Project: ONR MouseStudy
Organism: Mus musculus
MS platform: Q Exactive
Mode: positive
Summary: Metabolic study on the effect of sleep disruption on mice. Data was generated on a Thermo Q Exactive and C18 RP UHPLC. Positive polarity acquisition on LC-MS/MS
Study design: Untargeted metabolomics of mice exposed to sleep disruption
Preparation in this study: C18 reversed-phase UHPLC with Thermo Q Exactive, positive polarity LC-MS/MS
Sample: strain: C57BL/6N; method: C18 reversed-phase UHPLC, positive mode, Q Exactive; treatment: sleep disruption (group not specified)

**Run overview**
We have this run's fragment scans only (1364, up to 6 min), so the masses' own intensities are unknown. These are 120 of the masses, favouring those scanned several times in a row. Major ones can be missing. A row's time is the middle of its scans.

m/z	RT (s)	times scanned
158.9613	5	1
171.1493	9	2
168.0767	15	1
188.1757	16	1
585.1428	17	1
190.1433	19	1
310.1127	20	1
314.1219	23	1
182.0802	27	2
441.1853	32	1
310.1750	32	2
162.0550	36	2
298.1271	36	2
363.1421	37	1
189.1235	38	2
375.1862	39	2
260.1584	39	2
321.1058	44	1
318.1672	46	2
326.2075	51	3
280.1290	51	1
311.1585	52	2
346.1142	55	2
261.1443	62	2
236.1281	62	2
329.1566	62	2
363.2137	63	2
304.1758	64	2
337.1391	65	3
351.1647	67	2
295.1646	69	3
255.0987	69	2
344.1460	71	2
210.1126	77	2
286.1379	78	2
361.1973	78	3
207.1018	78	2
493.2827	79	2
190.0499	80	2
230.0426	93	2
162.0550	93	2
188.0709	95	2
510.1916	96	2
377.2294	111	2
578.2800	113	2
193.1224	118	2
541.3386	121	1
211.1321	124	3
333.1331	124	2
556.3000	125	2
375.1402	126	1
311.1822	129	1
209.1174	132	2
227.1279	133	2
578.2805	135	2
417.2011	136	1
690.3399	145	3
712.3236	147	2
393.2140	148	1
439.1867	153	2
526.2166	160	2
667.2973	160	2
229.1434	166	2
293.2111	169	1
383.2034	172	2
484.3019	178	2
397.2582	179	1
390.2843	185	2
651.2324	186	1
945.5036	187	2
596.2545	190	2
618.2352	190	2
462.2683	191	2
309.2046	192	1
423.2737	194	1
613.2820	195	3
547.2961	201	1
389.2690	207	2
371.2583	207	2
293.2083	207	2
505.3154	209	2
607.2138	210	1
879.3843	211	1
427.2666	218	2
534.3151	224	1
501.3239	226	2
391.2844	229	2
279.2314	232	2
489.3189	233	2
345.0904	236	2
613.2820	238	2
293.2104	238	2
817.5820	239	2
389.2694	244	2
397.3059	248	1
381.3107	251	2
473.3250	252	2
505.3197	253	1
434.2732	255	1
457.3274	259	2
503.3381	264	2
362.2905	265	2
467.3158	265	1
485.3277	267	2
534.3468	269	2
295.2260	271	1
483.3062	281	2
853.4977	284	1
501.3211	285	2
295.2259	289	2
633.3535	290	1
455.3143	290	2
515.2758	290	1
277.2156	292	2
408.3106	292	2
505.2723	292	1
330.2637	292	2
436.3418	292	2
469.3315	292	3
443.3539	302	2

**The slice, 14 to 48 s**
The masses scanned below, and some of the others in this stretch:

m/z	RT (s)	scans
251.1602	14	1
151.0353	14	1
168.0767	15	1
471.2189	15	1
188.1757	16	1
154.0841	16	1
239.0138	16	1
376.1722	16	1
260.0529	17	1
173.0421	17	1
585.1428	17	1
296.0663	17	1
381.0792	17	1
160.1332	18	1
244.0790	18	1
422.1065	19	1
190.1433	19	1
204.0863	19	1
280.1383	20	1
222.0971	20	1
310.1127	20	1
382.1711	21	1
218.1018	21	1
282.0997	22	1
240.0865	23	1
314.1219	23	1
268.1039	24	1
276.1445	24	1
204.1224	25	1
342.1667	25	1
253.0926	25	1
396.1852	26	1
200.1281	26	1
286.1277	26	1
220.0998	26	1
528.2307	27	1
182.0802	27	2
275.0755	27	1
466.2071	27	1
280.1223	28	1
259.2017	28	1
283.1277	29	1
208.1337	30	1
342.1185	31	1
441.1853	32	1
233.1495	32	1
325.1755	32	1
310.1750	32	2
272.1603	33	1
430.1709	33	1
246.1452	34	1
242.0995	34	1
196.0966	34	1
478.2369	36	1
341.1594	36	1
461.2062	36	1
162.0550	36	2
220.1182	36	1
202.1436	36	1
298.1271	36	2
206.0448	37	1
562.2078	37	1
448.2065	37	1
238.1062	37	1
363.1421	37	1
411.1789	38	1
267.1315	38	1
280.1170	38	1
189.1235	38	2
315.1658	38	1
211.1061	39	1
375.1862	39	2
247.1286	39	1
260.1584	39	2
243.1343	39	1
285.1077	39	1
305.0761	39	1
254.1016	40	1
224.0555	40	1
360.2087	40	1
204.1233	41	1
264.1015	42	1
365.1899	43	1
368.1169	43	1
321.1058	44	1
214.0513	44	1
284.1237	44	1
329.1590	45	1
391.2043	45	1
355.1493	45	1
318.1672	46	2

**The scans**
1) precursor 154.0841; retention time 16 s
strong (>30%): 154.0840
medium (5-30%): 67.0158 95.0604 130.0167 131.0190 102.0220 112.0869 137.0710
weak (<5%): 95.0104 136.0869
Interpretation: Ion formula probably C6H13NNaO2+. The call may need more than this one scan.

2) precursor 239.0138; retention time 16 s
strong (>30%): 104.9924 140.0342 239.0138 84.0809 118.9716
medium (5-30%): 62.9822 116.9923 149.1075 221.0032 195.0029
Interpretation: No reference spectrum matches. No formula scored well. Neutral losses: H2O to 221.0032, C6H8O6 to 62.9822. Low-mass fragments fit 140.0342 C6H6NO3+.

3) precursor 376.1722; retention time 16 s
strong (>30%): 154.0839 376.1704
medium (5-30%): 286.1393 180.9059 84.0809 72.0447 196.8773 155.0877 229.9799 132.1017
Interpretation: Ion formula probably C15H26N3O8+. This scan alone may not settle the call.

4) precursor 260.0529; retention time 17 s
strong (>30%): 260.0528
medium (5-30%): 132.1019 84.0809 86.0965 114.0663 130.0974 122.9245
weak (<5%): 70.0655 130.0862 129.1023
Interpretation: Tentatively N-acetylglucosamine, CC(=O)NC1C(O)OC(CO)C(O)C1O or a related isomer (C8H15NO6, [M+K]+). Another ion of the same compound would help confirm this.
Peak formulas, by exact mass: 70.0655: C4H8N+; 84.0809: C5H10N+; 86.0965: C5H12N+; 130.0862: C6H12NO2+; 132.1019: C6H14NO2+; 260.0528: C8H15KNO6+ (precursor)

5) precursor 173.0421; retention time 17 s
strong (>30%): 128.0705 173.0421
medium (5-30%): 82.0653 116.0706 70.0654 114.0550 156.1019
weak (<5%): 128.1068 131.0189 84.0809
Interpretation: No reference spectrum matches. No formula scored well.

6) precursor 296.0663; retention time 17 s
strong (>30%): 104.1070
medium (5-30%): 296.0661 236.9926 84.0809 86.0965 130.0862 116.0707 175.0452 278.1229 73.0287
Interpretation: [M+K]+ of C8H20NO6P, probably Glycero-3-phosphocholine, C[N+](C)(C)CCOP(=O)([O-])OCC(O)CO.
Peak formulas, by exact mass: 73.0287: C3H5O2+; 84.0809: C5H10N+; 86.0965: C5H12N+; 104.1070: C5H14NO+ choline; 116.0707: C5H10NO2+; 130.0862: C6H12NO2+; 236.9926: C5H11KO6P+; 296.0661: C8H20KNO6P+ (precursor)
Structure candidates for C8H20NO6P [M+K]+, most likely first: Glycero-3-phosphocholine, C[N+](C)(C)CCOP(=O)([O-])OCC(O)CO: 0.86; something else: 0.14

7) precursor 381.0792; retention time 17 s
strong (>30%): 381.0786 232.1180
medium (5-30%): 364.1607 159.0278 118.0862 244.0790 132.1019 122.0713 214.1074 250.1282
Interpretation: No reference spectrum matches. No formula scored well. Low-mass fragments fit 118.0862 C5H12NO2+.

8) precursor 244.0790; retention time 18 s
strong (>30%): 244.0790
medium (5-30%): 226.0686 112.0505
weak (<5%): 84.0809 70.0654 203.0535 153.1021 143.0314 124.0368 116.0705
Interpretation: Appears at about the same time as scan 4, and together they fit one molecule, C8H15NO6, as [M+K]+ there and [M+Na]+ here. Tentatively N-acetylglucosamine, CC(=O)NC1C(O)OC(CO)C(O)C1O or a related isomer (C8H15NO6, [M+Na]+).
Peak formulas, by exact mass: 70.0654: C4H8N+; 84.0809: C5H10N+; 116.0705: C5H10NO2+; 124.0368: C4H7NNaO2+; 143.0314: C4H8NaO4+; 203.0535: C6H12NaO6+; 226.0686: C8H13NNaO5+; 244.0790: C8H15NNaO6+ (precursor)
Structure candidates for C8H15NO6 [M+Na]+, most likely first: N-acetylglucosamine, CC(=O)NC1C(O)OC(CO)C(O)C1O: 0.35; N-Acetyl-D-Mannosamine, CC(=O)NC(C=O)C(O)C(O)C(O)CO: 0.12; something else: 0.53

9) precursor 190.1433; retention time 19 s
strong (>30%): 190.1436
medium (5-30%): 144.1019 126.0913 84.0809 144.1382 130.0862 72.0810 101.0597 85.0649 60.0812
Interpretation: Ion formula C9H20NO3+; adduct and structure open.
Peak formulas, by exact mass: 60.0812: C3H10N+; 72.0810: C4H10N+; 84.0809: C5H10N+; 85.0649: C5H9O+; 101.0597: C5H9O2+; 126.0913: C7H12NO+; 130.0862: C6H12NO2+; 144.1019: C7H14NO2+; 144.1382: C8H18NO+; 190.1436: C9H20NO3+ (precursor)
Structure candidates for C9H19NO3 [M+H]+, most likely first: C[N+](C)(C)C(CCCCO)C(=O)[O-] (in silico): 0.12; something else: 0.88

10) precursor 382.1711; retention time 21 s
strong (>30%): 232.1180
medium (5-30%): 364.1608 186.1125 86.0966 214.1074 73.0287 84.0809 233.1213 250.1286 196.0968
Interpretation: Ion C15H28NO10+, likely [M+H]+ of C15H27NO10; structure open. Likely class: Carboxylic acids and derivatives.
Peak formulas, by exact mass: 73.0287: C3H5O2+; 84.0809: C5H10N+; 86.0966: C5H12N+; 186.1125: C9H16NO3+; 196.0968: C10H14NO3+; 214.1074: C10H16NO4+; 232.1180: C10H18NO5+; 250.1286: C10H20NO6+; 364.1608: C15H26NO9+

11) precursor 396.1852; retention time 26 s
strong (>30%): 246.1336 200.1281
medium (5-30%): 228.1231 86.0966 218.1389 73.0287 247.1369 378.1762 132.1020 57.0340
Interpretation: Ion formula probably C16H30NO10+.
Peak formulas, by exact mass: 57.0340: C3H5O+; 73.0287: C3H5O2+; 86.0966: C5H12N+; 132.1020: C6H14NO2+; 200.1281: C10H18NO3+; 218.1389: C10H20NO4+; 228.1231: C11H18NO4+; 246.1336: C11H20NO5+; 378.1762: C16H28NO9+

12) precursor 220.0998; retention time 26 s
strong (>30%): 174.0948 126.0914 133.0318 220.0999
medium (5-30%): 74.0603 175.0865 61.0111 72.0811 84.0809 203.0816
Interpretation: Ion C9H18NO3S+, likely [M+H]+ of C9H17NO3S; structure open. Likely class: Carboxylic acids and derivatives.
Peak formulas, by exact mass: 61.0111: C2H5S+; 72.0811: C4H10N+; 74.0603: C3H8NO+; 84.0809: C5H10N+; 126.0914: C7H12NO+; 133.0318: C5H9O2S+; 174.0948: C8H16NOS+; 220.0999: C9H18NO3S+ (precursor)
Structure candidates for C9H17NO3S [M+H]+, most likely first: CSCCC(NC(C)C(C)=O)C(=O)O (in silico): 0.17; 4-methylsulfanyl-2-(2-oxobutylamino)butanoic acid, CCC(=O)CNC(CCSC)C(=O)O: 0.05; something else: 0.78

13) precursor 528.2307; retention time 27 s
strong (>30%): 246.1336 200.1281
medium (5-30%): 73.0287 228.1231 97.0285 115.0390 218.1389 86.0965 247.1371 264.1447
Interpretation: Ion formula C21H38NO14+; adduct and structure open.
Peak formulas, by exact mass: 73.0287: C3H5O2+; 86.0965: C5H12N+; 97.0285: C5H5O2+; 115.0390: C5H7O3+; 200.1281: C10H18NO3+; 218.1389: C10H20NO4+; 228.1231: C11H18NO4+; 246.1336: C11H20NO5+; 264.1447: C11H22NO6+

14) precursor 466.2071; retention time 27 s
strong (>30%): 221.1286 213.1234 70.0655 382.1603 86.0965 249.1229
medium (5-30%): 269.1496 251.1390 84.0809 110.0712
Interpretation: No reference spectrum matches. No formula scored well. Low-mass fragments fit 110.0712 C5H8N3+, 86.0965 C5H12N+, 84.0809 C5H10N+, 70.0655 C4H8N+. Possible markers: 110.0712 (histidine immonium), 86.0965 (leucine or isoleucine immonium), 84.0809 (lysine or pipecolate immonium).

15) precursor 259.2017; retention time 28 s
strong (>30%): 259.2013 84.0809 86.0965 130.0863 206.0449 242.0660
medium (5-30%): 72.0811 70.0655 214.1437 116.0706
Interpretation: Ion formula probably C13H27N2O3+. The call may need more than this one scan.
Peak formulas, by exact mass: 70.0655: C4H8N+; 72.0811: C4H10N+; 84.0809: C5H10N+; 86.0965: C5H12N+; 116.0706: C5H10NO2+; 130.0863: C6H12NO2+; 214.1437: C11H20NO3+; 259.2013: C13H27N2O3+ (precursor)

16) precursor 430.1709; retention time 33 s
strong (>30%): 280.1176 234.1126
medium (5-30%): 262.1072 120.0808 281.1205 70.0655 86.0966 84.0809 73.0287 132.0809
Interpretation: Ion C19H28NO10+, likely [M+H]+ of C19H27NO10; structure open.
Peak formulas, by exact mass: 70.0655: C4H8N+; 73.0287: C3H5O2+; 84.0809: C5H10N+; 86.0966: C5H12N+; 120.0808: C8H10N+; 132.0809: C9H10N+; 234.1126: C13H16NO3+; 262.1072: C14H16NO4+; 280.1176: C14H18NO5+

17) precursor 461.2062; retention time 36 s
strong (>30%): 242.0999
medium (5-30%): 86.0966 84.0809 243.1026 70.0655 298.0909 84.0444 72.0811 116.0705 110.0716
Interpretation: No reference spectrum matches. No formula scored well. Low-mass fragments fit 116.0705 C5H10NO2+, 86.0966 C5H12N+, 84.0809 C5H10N+, 84.0444 C4H6NO+, 72.0811 C4H10N+, 70.0655 C4H8N+. Possible markers: 86.0966 (leucine or isoleucine immonium).

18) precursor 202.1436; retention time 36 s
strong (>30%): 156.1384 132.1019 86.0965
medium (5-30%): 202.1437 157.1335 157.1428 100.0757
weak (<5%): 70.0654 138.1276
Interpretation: Ion C10H20NO3+, likely [M+H]+ of C10H19NO3; structure open.
Peak formulas, by exact mass: 70.0654: C4H8N+; 86.0965: C5H12N+; 100.0757: C5H10NO+; 132.1019: C6H14NO2+; 156.1384: C9H18NO+; 202.1437: C10H20NO3+ (precursor)

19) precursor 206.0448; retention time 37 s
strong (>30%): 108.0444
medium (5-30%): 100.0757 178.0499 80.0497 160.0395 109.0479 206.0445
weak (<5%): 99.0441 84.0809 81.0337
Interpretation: Ion formula C10H8NO4+; adduct and structure open.
Peak formulas, by exact mass: 108.0444: C6H6NO+; 160.0395: C9H6NO2+; 178.0499: C9H8NO3+; 206.0445: C10H8NO4+ (precursor)

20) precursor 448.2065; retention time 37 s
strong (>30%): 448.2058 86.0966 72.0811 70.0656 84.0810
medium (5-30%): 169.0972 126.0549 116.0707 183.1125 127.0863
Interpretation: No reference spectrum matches. Tentative formulas, best first: C22H30N3O7+ 0.41. Low-mass fragments fit 116.0707 C5H10NO2+, 86.0966 C5H12N+, 84.0810 C5H10N+, 72.0811 C4H10N+, 70.0656 C4H8N+. Possible markers: 86.0966 (leucine or isoleucine immonium), 84.0810 (lysine or pipecolate immonium), 70.0656 (proline immonium).

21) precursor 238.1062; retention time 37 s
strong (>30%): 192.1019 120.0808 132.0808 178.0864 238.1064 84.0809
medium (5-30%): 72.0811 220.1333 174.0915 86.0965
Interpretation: Ion C12H16NO4+, likely [M+H]+ of C12H15NO4; structure open. Likely class: Carboxylic acids and derivatives.
Peak formulas, by exact mass: 72.0811: C4H10N+; 84.0809: C5H10N+; 86.0965: C5H12N+; 120.0808: C8H10N+; 132.0808: C9H10N+; 174.0915: C11H12NO+; 178.0864: C10H12NO2+; 192.1019: C11H14NO2+; 238.1064: C12H16NO4+ (precursor)
Structure candidates for C12H15NO4 [M+H]+, most likely first: 2-[(2-methoxyacetyl)amino]-3-phenylpropanoic acid, COCC(=O)NC(Cc1ccccc1)C(=O)O: 0.10; 2-(2-carboxyethylamino)-3-phenylpropanoic acid, O=C(O)CCNC(Cc1ccccc1)C(=O)O (in silico): 0.05; something else: 0.85

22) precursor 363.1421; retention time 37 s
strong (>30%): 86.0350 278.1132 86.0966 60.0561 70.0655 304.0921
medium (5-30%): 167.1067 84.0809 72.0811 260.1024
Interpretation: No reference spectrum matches. No formula scored well. Low-mass fragments fit 86.0966 C5H12N+, 84.0809 C5H10N+, 72.0811 C4H10N+, 70.0655 C4H8N+. Possible markers: 86.0966 (leucine or isoleucine immonium), 84.0809 (lysine or pipecolate immonium), 70.0655 (proline immonium).

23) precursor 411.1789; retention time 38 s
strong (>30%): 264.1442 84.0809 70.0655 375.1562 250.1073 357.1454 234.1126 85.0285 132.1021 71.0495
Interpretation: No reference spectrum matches. No formula scored well. Low-mass fragments fit 132.1021 C6H14NO2+, 85.0285 C4H5O2+, 84.0809 C5H10N+, 71.0495 C4H7O+, 70.0655 C4H8N+. Possible markers: 84.0809 (lysine or pipecolate immonium), 70.0655 (proline immonium).

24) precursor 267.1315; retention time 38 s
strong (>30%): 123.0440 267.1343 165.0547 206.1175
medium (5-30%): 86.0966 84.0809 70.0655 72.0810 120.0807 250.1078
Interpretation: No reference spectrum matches. No formula scored well. Low-mass fragments fit 86.0966 C5H12N+, 84.0809 C5H10N+, 72.0810 C4H10N+, 70.0655 C4H8N+. Possible markers: 86.0966 (leucine or isoleucine immonium), 84.0809 (lysine or pipecolate immonium), 70.0655 (proline immonium).

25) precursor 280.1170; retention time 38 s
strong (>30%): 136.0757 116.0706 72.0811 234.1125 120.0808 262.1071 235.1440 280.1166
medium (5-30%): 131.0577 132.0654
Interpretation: Ion formula C14H18NO5+; adduct and structure open.
Peak formulas, by exact mass: 72.0811: C4H10N+; 116.0706: C5H10NO2+; 120.0808: C8H10N+; 132.0654: C5H10NO3+; 136.0757: C8H10NO+; 234.1125: C13H16NO3+; 262.1071: C14H16NO4+; 280.1166: C14H18NO5+ (precursor)

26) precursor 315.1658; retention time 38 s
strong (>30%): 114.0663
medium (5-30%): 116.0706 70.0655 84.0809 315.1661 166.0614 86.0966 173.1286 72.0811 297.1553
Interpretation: Ion formula probably C13H23N4O5+. Another ion of the same compound would help confirm this.
Peak formulas, by exact mass: 70.0655: C4H8N+; 72.0811: C4H10N+; 84.0809: C5H10N+; 86.0966: C5H12N+; 114.0663: C4H8N3O+; 166.0614: C7H8N3O2+; 173.1286: C8H17N2O2+; 297.1553: C13H21N4O4+; 315.1661: C13H23N4O5+ (precursor)

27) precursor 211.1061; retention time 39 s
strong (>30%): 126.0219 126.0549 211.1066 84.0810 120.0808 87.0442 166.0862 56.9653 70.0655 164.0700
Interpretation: Ion formula probably C8H16N2NaO3+. Another ion of the same compound would help confirm this.
Peak formulas, by exact mass: 70.0655: C4H8N+; 84.0810: C5H10N+; 87.0442: C4H7O2+; 120.0808: C8H10N+; 126.0549: C6H8NO2+; 211.1066: C8H16N2NaO3+ (precursor)

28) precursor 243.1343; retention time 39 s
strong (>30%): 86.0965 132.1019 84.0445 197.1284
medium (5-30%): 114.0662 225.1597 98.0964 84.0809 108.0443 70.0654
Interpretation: Ion formula C11H19N2O4+; adduct and structure open. Likely class: Carboxylic acids and derivatives.
Peak formulas, by exact mass: 70.0654: C4H8N+; 84.0445: C4H6NO+; 84.0809: C5H10N+; 86.0965: C5H12N+; 98.0964: C6H12N+; 108.0443: C6H6NO+; 132.1019: C6H14NO2+; 197.1284: C10H17N2O2+

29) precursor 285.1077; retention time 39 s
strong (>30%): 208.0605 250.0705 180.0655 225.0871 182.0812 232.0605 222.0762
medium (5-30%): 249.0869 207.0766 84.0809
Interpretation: Ion formula C12H17N2O6+; adduct and structure open.
Peak formulas, by exact mass: 84.0809: C5H10N+; 180.0655: C9H10NO3+; 182.0812: C9H12NO3+; 207.0766: C10H11N2O3+; 208.0605: C10H10NO4+; 222.0762: C11H12NO4+; 225.0871: C10H13N2O4+; 232.0605: C12H10NO4+; 249.0869: C12H13N2O4+; 250.0705: C12H12NO5+

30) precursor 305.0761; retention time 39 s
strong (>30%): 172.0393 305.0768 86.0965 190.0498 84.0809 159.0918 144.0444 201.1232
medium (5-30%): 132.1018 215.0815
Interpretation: Ion C14H13N2O6+, likely [M+H]+ of C14H12N2O6; structure open. Likely class: Carboxylic acids and derivatives.
Peak formulas, by exact mass: 144.0444: C9H6NO+; 159.0918: C10H11N2+; 172.0393: C10H6NO2+; 190.0498: C10H8NO3+; 215.0815: C12H11N2O2+; 305.0768: C14H13N2O6+ (precursor)

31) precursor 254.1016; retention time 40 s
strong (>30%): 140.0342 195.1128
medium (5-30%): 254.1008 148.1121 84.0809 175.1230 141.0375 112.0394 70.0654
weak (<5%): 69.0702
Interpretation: Ion C12H16NO5+, likely [M+H]+ of C12H15NO5; structure open.
Peak formulas, by exact mass: 69.0702: C5H9+; 70.0654: C4H8N+; 84.0809: C5H10N+; 112.0394: C5H6NO2+; 140.0342: C6H6NO3+; 148.1121: C10H14N+; 254.1008: C12H16NO5+ (precursor)

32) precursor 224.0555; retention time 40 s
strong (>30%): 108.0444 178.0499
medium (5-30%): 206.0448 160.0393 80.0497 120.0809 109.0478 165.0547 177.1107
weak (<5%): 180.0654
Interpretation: Ion C10H10NO5+, likely [M+H]+ of C10H9NO5; structure open.
Peak formulas, by exact mass: 80.0497: C5H6N+; 108.0444: C6H6NO+; 160.0393: C9H6NO2+; 165.0547: C9H9O3+; 178.0499: C9H8NO3+; 180.0654: C9H10NO3+; 206.0448: C10H8NO4+
Structure candidates for C10H9NO5 [M+H]+, most likely first: O=Cc1ccc2n1C(CC(=O)O)C(=O)OC2 (in silico): 0.09; O=C1C=CC(=NC(CC(=O)O)C(=O)O)C=C1 (in silico): 0.04; something else: 0.87

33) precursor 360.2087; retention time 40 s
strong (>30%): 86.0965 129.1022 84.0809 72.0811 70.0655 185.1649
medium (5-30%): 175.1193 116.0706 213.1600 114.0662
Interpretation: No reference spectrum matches. No formula scored well. Low-mass fragments fit 116.0706 C5H10NO2+, 86.0965 C5H12N+, 84.0809 C5H10N+, 72.0811 C4H10N+, 70.0655 C4H8N+. Possible markers: 84.0809 (lysine or pipecolate immonium), 70.0655 (proline immonium).

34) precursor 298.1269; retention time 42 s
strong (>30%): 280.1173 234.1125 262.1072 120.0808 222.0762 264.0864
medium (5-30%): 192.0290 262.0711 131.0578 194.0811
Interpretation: Ion C14H20NO6+, likely [M+H]+ of C14H19NO6; structure open. Likely class: Carboxylic acids and derivatives.
Peak formulas, by exact mass: 120.0808: C8H10N+; 194.0811: C10H12NO3+; 222.0762: C11H12NO4+; 234.1125: C13H16NO3+; 262.1072: C14H16NO4+; 264.0864: C13H14NO5+; 280.1173: C14H18NO5+
Structure candidates for C14H19NO6 [M+H]+, most likely first: O=C(O)C(Cc1ccccc1)NCC1(O)OCC(O)C1O: 0.24; O=C(O)C(Cc1ccccc1)NCC(=O)C(O)C(O)CO: 0.19; something else: 0.57

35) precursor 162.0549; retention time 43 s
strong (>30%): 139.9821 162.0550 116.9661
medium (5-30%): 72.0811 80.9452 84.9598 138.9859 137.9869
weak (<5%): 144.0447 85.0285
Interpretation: Ion formula C9H8NO2+; adduct and structure open. This scan alone may not settle the call. Much of the strong signal is not assigned to this ion.

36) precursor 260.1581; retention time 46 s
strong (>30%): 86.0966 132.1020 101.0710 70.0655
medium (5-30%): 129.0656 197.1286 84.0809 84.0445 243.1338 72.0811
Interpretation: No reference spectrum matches. No formula scored well. Low-mass fragments fit 86.0966 C5H12N+, 72.0811 C4H10N+. Possible markers: 86.0966 (leucine or isoleucine immonium).

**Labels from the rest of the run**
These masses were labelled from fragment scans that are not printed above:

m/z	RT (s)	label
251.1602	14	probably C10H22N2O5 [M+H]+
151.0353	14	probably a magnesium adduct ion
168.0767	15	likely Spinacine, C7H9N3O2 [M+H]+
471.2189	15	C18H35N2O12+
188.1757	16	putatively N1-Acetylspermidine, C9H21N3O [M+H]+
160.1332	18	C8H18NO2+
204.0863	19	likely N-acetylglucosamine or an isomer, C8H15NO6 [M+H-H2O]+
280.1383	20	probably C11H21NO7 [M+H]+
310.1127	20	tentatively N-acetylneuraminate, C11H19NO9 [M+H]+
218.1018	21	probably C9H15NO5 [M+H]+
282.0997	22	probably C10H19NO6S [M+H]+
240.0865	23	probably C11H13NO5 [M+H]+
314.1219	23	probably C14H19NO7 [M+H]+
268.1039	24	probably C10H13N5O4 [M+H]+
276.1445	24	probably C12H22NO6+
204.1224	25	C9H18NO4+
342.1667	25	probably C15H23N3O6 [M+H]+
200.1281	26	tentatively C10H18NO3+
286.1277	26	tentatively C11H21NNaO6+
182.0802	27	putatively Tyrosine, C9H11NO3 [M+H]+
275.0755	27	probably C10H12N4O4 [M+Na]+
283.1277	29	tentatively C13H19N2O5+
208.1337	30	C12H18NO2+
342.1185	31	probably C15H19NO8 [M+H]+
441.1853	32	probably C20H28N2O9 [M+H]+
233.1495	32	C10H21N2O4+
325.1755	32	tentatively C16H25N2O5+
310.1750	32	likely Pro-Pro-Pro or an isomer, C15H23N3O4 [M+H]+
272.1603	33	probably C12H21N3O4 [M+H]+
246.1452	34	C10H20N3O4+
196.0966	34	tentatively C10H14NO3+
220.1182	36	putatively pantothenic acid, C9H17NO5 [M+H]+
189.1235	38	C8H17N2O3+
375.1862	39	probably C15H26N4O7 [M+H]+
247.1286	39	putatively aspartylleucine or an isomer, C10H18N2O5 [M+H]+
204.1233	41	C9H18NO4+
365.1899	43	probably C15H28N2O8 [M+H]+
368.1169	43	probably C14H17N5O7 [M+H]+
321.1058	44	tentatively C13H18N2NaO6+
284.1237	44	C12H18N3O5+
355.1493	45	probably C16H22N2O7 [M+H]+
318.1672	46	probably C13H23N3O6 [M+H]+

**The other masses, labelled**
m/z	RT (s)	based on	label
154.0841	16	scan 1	tentatively C6H13NNaO2+
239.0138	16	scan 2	unknown
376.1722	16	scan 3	tentatively C15H26N3O8+
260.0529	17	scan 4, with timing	probably [M+K]+ of the molecule that gives 244.0790 (tentatively N-acetylglucosamine or an isomer)
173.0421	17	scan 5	unknown
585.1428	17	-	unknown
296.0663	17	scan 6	likely Glycero-3-phosphocholine, C8H20NO6P [M+K]+
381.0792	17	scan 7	unknown
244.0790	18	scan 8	tentatively N-acetylglucosamine or an isomer, C8H15NO6 [M+Na]+
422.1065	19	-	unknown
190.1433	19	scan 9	C9H20NO3+
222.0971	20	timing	probably [M+H]+ of the molecule that gives 204.0863 (likely N-acetylglucosamine or an isomer)
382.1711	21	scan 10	probably C15H27NO10 [M+H]+
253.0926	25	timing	probably [M+H]+ of the molecule that gives 275.0755 (C10H12N4O4)
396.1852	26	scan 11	tentatively C16H30NO10+
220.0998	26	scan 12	probably C9H17NO3S [M+H]+
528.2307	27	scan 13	C21H38NO14+
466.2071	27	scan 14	unknown
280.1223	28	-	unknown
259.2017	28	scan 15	tentatively C13H27N2O3+
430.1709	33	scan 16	probably C19H27NO10 [M+H]+
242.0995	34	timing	probably [M+Na]+ of the molecule that gives 220.1182 (putatively pantothenic acid)
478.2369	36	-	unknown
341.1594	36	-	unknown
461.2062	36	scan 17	unknown
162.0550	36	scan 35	probably C9H8NO2+ (the spectrum may be mixed)
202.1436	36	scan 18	probably C10H19NO3 [M+H]+
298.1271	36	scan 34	probably C14H19NO6 [M+H]+
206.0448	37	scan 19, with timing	probably [M+H-H2O]+ of the molecule that gives 224.0555 (C10H9NO5)
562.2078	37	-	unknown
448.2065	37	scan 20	unknown
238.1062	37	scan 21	probably C12H15NO4 [M+H]+
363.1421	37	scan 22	unknown
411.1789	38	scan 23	unknown
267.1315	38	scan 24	unknown
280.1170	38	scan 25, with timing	probably [M+H-H2O]+ of the molecule that gives 298.1271 (C14H19NO6)
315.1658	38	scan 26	tentatively C13H23N4O5+
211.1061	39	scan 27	tentatively C8H16N2NaO3+
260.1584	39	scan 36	unknown
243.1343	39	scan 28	C11H19N2O4+
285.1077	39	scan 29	C12H17N2O6+
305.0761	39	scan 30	probably C14H12N2O6 [M+H]+
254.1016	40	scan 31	probably C12H15NO5 [M+H]+
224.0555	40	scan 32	probably C10H9NO5 [M+H]+
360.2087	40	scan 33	unknown
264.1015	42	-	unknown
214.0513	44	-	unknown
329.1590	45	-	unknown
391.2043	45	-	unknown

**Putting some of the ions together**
- At 18 s, 2 masses probably come from one molecule, tentatively N-acetylglucosamine or an isomer (C8H15NO6): 244.0790 [M+Na]+ and 260.0529 [M+K]+.
- At 19 s, 2 masses probably come from one molecule, likely N-acetylglucosamine or an isomer (C8H15NO6): 204.0863 [M+H-H2O]+ and 222.0971 [M+H]+.
- At 27 s, 2 masses probably come from one molecule, C10H12N4O4: 275.0755 [M+Na]+ and 253.0926 [M+H]+.
- At 36 s, 2 masses probably come from one molecule, putatively pantothenic acid (C9H17NO5): 220.1182 [M+H]+ and 242.0995 [M+Na]+.
- At 36 s, 2 masses probably come from one molecule, C14H19NO6: 298.1271 [M+H]+ and 280.1170 [M+H-H2O]+.
- At 40 s, 2 masses probably come from one molecule, C10H9NO5: 224.0555 [M+H]+ and 206.0448 [M+H-H2O]+.